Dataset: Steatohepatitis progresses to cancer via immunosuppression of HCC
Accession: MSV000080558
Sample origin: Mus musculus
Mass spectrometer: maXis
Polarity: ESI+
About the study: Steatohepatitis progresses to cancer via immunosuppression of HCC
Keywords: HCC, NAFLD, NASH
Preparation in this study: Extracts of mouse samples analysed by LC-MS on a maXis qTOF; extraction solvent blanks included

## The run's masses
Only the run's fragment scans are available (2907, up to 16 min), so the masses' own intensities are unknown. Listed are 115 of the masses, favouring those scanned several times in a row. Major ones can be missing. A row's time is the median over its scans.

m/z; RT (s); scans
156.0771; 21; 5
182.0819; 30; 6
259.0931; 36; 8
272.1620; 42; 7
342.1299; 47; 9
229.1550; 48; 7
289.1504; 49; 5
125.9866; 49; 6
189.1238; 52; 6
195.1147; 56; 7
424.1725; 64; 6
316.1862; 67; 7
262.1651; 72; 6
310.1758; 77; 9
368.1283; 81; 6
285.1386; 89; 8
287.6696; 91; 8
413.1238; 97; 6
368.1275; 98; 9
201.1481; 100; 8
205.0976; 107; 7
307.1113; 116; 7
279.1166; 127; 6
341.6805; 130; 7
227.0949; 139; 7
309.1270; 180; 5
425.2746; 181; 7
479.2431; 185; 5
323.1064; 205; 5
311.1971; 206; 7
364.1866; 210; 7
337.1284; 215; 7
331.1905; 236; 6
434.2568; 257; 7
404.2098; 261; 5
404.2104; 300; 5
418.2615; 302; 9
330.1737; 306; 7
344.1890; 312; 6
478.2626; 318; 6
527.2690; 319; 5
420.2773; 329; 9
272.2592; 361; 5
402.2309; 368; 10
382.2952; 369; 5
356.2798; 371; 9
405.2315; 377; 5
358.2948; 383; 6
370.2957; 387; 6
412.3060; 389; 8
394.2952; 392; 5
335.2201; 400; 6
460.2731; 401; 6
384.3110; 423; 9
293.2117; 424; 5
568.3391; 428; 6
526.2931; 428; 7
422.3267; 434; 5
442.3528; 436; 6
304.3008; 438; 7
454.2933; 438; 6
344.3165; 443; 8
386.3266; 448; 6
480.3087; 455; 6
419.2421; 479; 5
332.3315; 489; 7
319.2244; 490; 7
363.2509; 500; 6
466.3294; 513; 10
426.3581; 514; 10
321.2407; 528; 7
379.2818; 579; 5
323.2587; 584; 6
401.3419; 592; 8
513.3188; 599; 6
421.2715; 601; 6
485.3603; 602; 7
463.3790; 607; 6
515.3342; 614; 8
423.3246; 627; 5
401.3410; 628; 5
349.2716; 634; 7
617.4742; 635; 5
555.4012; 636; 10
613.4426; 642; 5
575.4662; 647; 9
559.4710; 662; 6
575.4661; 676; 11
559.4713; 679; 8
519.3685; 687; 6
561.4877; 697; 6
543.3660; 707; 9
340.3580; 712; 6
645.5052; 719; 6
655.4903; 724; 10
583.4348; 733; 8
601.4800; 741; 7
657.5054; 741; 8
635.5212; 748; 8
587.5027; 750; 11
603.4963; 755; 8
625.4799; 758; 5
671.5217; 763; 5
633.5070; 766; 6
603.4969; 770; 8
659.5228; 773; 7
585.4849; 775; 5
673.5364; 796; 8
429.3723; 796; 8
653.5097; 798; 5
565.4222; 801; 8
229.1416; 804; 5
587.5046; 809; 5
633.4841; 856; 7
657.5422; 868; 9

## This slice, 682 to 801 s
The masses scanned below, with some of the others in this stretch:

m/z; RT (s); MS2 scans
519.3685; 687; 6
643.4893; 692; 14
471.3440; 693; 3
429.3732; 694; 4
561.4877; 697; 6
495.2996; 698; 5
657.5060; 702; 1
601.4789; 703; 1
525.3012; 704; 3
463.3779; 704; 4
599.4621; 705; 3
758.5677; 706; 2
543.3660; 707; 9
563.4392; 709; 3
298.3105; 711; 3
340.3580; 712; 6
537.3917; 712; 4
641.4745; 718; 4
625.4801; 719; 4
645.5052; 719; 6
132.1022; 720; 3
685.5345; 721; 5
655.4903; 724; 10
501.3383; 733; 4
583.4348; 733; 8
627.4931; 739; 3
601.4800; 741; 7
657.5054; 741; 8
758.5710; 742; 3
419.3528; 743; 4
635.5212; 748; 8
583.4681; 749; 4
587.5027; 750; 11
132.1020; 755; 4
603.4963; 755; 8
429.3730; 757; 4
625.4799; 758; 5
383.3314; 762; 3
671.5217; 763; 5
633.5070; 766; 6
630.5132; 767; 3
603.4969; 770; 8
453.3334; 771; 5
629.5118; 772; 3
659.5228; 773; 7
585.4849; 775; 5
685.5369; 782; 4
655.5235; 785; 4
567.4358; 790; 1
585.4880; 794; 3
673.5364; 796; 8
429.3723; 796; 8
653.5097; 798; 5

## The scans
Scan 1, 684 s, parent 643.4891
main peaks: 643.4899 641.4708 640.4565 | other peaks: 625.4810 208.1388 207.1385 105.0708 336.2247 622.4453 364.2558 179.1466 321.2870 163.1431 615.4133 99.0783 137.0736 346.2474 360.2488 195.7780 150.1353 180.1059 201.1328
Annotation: Best ion formula, uncertain: C38H68NaO6+. This scan alone may not settle the call.

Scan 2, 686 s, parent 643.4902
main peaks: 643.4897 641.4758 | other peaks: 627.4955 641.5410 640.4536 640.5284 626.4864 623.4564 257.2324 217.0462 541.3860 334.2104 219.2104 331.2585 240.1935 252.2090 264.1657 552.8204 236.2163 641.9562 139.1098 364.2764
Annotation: Best ion formula, uncertain: C38H68NaO6+. This scan alone may not settle the call.

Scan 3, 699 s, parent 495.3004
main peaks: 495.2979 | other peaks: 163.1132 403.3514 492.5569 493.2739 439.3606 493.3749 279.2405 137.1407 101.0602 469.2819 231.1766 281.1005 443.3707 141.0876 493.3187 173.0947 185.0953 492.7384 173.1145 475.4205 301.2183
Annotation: Composition C29H45NaO3P+; not identified further. Another ion of the same compound would help confirm this.

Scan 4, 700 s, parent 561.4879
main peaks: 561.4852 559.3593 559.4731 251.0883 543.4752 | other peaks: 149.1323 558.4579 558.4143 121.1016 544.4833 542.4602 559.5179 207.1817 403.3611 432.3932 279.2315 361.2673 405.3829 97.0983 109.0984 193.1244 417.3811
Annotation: Best ion formula, uncertain: C36H65O4+. This scan alone may not settle the call.

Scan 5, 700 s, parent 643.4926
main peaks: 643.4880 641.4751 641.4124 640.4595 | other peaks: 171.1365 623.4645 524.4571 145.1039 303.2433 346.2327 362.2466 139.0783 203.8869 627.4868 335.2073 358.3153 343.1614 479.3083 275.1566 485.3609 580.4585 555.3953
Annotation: Best ion formula, uncertain: C38H68NaO6+. This scan alone may not settle the call.

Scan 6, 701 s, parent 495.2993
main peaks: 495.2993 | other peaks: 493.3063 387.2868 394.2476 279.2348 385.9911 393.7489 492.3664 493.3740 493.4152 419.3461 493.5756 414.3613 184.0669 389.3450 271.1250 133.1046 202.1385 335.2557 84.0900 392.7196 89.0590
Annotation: Composition C29H45NaO3P+; not identified further. Another ion of the same compound would help confirm this.

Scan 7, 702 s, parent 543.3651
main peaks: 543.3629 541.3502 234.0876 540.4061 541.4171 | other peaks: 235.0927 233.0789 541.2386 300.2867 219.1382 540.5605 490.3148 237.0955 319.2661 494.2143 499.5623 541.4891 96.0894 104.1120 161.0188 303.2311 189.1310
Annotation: Best ion formula, uncertain: C31H52NaO6+.

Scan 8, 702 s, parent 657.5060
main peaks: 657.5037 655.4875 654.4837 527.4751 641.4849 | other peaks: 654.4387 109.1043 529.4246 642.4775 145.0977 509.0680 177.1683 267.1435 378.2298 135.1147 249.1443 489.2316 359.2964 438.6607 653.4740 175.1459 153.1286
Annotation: By mass alone: 153.1286 C10H17O+.

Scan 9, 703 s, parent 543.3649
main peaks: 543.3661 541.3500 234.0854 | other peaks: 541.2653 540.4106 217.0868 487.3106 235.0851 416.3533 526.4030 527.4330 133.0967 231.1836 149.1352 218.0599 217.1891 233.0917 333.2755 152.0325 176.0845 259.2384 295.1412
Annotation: Best ion formula, uncertain: C31H52NaO6+.

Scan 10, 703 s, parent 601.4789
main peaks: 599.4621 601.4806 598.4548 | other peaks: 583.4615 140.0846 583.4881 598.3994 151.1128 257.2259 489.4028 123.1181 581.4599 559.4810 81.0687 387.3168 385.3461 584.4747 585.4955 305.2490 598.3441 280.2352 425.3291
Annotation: Best ion formula, uncertain: C36H66NaO5+. Another ion of the same compound would help confirm this.

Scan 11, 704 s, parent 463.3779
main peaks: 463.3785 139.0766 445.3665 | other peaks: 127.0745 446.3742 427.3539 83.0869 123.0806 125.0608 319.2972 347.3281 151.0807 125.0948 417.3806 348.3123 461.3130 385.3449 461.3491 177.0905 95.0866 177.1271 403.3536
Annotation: Best ion formula, uncertain: C29H51O4+.
Peak formulas, by exact mass: 83.0869 C6H11+; 95.0866 C7H11+; 123.0806 C8H11O+; 125.0608 C7H9O2+; 125.0948 C8H13O+; 127.0745 C7H11O2+; 139.0766 C8H11O2+; 177.0905 C11H13O2+; 177.1271 C12H17O+; 319.2972 C22H39O+ (loss of C7H12O3); 347.3281 C24H43O+ (loss of C5H8O3); 385.3449 C27H45O+ (loss of C2H6O3); 403.3536 C27H47O2+ (loss of C2H4O2); 427.3539 C29H47O2+ (loss of 2 H2O); 445.3665 C29H49O3+ (loss of H2O); 463.3785 C29H51O4+ precursor

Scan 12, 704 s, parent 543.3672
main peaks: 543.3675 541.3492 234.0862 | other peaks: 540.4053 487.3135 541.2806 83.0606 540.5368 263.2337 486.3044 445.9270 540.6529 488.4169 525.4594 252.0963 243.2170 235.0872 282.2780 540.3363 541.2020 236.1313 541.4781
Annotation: Best ion formula, uncertain: C31H52NaO6+. This scan alone may not settle the call.

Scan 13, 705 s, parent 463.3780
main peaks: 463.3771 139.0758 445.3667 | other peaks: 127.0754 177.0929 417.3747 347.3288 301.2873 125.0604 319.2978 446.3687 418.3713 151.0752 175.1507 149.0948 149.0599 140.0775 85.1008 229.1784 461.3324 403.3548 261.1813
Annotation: Best ion formula, uncertain: C29H51O4+.
Peak formulas, by exact mass: 85.1008 C6H13+; 125.0604 C7H9O2+; 127.0754 C7H11O2+; 139.0758 C8H11O2+; 149.0599 C9H9O2+; 149.0948 C10H13O+; 151.0752 C9H11O2+; 229.1784 C13H25O3+; 301.2873 C22H37+ (loss of C7H14O4); 319.2978 C22H39O+ (loss of C7H12O3); 347.3288 C24H43O+ (loss of C5H8O3); 403.3548 C27H47O2+ (loss of C2H4O2); 417.3747 C28H49O2+ (loss of CH2O2); 445.3667 C29H49O3+ (loss of H2O); 463.3771 C29H51O4+ precursor

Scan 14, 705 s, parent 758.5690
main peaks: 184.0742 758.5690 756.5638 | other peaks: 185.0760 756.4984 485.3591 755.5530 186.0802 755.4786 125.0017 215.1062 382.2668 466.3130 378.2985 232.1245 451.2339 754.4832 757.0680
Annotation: phosphatidylcholine; PC 34:2; C42H80NO8P; [M+H]+.

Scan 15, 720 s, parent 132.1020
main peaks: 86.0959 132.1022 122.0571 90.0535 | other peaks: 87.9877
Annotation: Ion C6H14NO2+, likely [M+H]+ of C6H13NO2; structure open.
Candidates for C6H13NO2 [M+H]+, with the chance of each: Isoleucine, CCC(C)C(N)C(=O)O (0.34); Leucine, CC(C)CC(N)C(=O)O (0.04); none of these (0.62)
Peak formulas, by exact mass: 86.0959 C5H12N+ (loss of CH2O2); 90.0535 C3H8NO2+ (loss of C3H6); 132.1022 C6H14NO2+ precursor

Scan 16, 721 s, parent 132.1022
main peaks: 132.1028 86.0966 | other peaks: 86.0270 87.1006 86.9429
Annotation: Ion C6H14NO2+, likely [M+H]+ of C6H13NO2; structure open.
Candidates for C6H13NO2 [M+H]+, with the chance of each: Leucine, CC(C)CC(N)C(=O)O (0.34); none of these (0.66)
Peak formulas, by exact mass: 86.0966 C5H12N+ (loss of CH2O2); 132.1028 C6H14NO2+ precursor

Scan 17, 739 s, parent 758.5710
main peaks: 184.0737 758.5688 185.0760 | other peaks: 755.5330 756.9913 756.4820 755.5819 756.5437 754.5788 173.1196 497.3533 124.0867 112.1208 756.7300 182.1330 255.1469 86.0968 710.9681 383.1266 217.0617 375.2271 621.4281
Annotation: Level 3: PC 34:2 | C42H80NO8P | [M+H]+.

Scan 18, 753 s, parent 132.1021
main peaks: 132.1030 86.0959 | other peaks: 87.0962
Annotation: Ion C6H14NO2+, likely [M+H]+ of C6H13NO2; structure open.
Candidates for C6H13NO2 [M+H]+, with the chance of each: Leucine, CC(C)CC(N)C(=O)O (0.28); Isoleucine, CCC(C)C(N)C(=O)O (0.08); none of these (0.64)
Peak formulas, by exact mass: 86.0959 C5H12N+ (loss of CH2O2); 132.1030 C6H14NO2+ precursor

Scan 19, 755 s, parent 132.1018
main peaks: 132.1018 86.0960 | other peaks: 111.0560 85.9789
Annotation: Ion C6H14NO2+, likely [M+H]+ of C6H13NO2; structure open.
Peak formulas, by exact mass: 86.0960 C5H12N+ (loss of CH2O2); 132.1018 C6H14NO2+ precursor

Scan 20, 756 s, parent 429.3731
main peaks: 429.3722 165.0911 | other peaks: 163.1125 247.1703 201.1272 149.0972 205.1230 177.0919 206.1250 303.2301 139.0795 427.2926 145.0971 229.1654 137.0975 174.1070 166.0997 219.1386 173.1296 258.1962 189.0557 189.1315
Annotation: Composition C29H49O2+; not identified further.
Peak formulas, by exact mass: 137.0975 C9H13O+; 149.0972 C10H13O+; 163.1125 C11H15O+; 165.0911 C10H13O2+; 177.0919 C11H13O2+; 201.1272 C14H17O+; 205.1230 C13H17O2+; 219.1386 C14H19O2+; 247.1703 C16H23O2+ (loss of C13H26); 303.2301 C20H31O2+ (loss of C9H18); 429.3722 C29H49O2+ precursor

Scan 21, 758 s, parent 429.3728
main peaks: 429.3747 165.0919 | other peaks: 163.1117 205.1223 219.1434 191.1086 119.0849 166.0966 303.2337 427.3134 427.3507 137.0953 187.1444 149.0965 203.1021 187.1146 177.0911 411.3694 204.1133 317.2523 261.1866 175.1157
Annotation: Composition C29H49O2+; not identified further.
Peak formulas, by exact mass: 119.0849 C9H11+; 137.0953 C9H13O+; 149.0965 C10H13O+; 163.1117 C11H15O+; 165.0919 C10H13O2+; 177.0911 C11H13O2+; 205.1223 C13H17O2+; 261.1866 C17H25O2+ (loss of C12H24); 303.2337 C20H31O2+ (loss of C9H18); 429.3747 C29H49O2+ precursor

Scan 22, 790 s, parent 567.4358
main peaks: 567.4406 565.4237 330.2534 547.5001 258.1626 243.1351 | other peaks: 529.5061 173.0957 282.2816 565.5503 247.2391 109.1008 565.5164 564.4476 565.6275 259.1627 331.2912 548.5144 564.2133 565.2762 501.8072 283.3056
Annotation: Candidate ion formulas, none certain: C32H59N2O6+ 0.09.

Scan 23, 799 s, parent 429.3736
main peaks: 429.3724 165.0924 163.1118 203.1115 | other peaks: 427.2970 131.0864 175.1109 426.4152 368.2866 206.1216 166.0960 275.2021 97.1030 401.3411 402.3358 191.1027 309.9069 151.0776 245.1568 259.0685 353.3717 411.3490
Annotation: Composition C29H49O2+; not identified further.
Peak formulas, by exact mass: 131.0864 C10H11+; 163.1118 C11H15O+; 165.0924 C10H13O2+; 175.1109 C12H15O+; 275.2021 C18H27O2+ (loss of C11H22); 401.3411 C27H45O2+ (loss of C2H4); 429.3724 C29H49O2+ precursor

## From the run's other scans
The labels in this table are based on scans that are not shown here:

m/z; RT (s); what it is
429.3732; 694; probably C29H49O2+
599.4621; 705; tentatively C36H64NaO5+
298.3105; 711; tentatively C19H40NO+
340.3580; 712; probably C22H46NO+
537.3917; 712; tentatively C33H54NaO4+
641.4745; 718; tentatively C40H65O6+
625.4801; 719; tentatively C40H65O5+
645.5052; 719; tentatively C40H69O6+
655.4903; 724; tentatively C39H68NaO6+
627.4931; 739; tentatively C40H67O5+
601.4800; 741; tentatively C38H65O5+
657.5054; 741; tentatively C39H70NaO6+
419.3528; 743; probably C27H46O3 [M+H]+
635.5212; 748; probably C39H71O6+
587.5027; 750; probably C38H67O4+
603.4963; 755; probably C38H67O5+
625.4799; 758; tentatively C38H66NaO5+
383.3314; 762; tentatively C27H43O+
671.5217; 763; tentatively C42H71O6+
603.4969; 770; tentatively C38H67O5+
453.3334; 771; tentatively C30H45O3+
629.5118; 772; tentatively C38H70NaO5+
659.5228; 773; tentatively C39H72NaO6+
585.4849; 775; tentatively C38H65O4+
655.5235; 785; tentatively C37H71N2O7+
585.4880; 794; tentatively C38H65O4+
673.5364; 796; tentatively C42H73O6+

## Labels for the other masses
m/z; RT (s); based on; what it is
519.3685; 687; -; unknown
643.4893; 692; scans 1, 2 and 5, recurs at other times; tentatively C38H68NaO6+ (perhaps background, or a peak's tail)
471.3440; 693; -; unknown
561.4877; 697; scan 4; tentatively C36H65O4+
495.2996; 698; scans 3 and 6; probably C29H45NaO3P+
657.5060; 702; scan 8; unknown
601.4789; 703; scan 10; tentatively C36H66NaO5+
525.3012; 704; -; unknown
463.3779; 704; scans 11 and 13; tentatively C29H51O4+
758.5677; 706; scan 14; PC 34:2, C42H80NO8P [M+H]+
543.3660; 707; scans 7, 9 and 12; tentatively C31H52NaO6+
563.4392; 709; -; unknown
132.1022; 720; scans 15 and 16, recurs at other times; probably C6H13NO2 [M+H]+ (perhaps background, or a peak's tail)
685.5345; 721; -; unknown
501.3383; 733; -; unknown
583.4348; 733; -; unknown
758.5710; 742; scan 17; PC 34:2, C42H80NO8P [M+H]+
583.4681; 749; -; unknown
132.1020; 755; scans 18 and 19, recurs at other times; probably C6H13NO2 [M+H]+ (perhaps background, or a peak's tail)
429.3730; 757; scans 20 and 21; C29H49O2+
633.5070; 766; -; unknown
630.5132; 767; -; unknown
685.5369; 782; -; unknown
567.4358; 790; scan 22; unknown
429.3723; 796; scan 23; C29H49O2+
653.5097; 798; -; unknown